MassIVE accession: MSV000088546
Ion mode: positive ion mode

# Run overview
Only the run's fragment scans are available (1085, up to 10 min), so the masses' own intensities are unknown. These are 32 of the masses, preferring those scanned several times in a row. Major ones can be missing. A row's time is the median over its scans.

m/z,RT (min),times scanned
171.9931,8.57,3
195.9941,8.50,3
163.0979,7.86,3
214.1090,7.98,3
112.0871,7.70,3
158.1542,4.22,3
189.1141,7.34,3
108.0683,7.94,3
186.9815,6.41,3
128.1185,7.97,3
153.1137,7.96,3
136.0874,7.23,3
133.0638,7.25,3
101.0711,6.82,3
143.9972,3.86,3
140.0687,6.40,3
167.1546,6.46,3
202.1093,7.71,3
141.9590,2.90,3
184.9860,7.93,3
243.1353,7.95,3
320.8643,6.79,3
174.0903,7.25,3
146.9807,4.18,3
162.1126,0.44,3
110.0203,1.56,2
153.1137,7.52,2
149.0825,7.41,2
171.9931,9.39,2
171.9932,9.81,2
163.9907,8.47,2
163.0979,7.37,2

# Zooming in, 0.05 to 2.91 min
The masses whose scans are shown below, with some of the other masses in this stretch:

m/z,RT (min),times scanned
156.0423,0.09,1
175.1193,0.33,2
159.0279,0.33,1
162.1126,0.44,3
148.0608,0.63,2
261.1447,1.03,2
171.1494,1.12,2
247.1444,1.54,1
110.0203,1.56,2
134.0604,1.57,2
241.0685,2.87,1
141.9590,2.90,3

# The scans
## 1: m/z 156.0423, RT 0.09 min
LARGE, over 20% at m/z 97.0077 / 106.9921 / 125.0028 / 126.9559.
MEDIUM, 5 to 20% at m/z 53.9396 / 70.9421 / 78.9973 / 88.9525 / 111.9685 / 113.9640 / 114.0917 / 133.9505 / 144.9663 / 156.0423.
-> No annotation.

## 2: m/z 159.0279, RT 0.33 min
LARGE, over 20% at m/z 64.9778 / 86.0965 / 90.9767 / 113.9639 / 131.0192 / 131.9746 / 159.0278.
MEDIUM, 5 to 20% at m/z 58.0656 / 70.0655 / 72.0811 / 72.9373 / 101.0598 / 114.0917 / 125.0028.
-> Tentative composition C5H4N4NaO+. Another ion of the same compound would help confirm this. Much of the strong signal is not assigned to this ion.

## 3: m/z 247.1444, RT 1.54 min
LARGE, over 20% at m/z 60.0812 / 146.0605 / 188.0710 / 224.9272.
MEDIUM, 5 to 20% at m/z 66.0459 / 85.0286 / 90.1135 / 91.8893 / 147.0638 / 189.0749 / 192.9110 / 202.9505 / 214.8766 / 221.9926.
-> Precursor loses C3H9N to 188.0710. Tentative composition C14H19N2O2+. Another ion of the same compound would help confirm this. Estimated probability 0.86.

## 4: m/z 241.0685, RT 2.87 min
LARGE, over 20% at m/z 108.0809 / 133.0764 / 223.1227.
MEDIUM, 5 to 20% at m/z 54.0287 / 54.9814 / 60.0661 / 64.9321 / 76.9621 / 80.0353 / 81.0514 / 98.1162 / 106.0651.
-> Ion formula C9H14NaO6+; adduct and structure open. Another ion of the same compound would help confirm this.

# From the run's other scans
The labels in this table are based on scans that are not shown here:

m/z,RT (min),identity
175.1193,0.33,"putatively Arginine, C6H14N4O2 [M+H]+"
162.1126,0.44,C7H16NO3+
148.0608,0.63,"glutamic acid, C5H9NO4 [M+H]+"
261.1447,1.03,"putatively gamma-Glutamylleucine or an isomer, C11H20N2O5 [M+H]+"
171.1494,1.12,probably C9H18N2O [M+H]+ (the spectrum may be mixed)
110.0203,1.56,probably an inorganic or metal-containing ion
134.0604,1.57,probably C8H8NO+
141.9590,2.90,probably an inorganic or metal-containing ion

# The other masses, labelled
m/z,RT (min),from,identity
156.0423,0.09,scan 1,unknown
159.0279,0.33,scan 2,tentatively C5H4N4NaO+ (the spectrum may be mixed)
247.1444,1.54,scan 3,tentatively C14H19N2O2+
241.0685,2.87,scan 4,probably C9H14NaO6+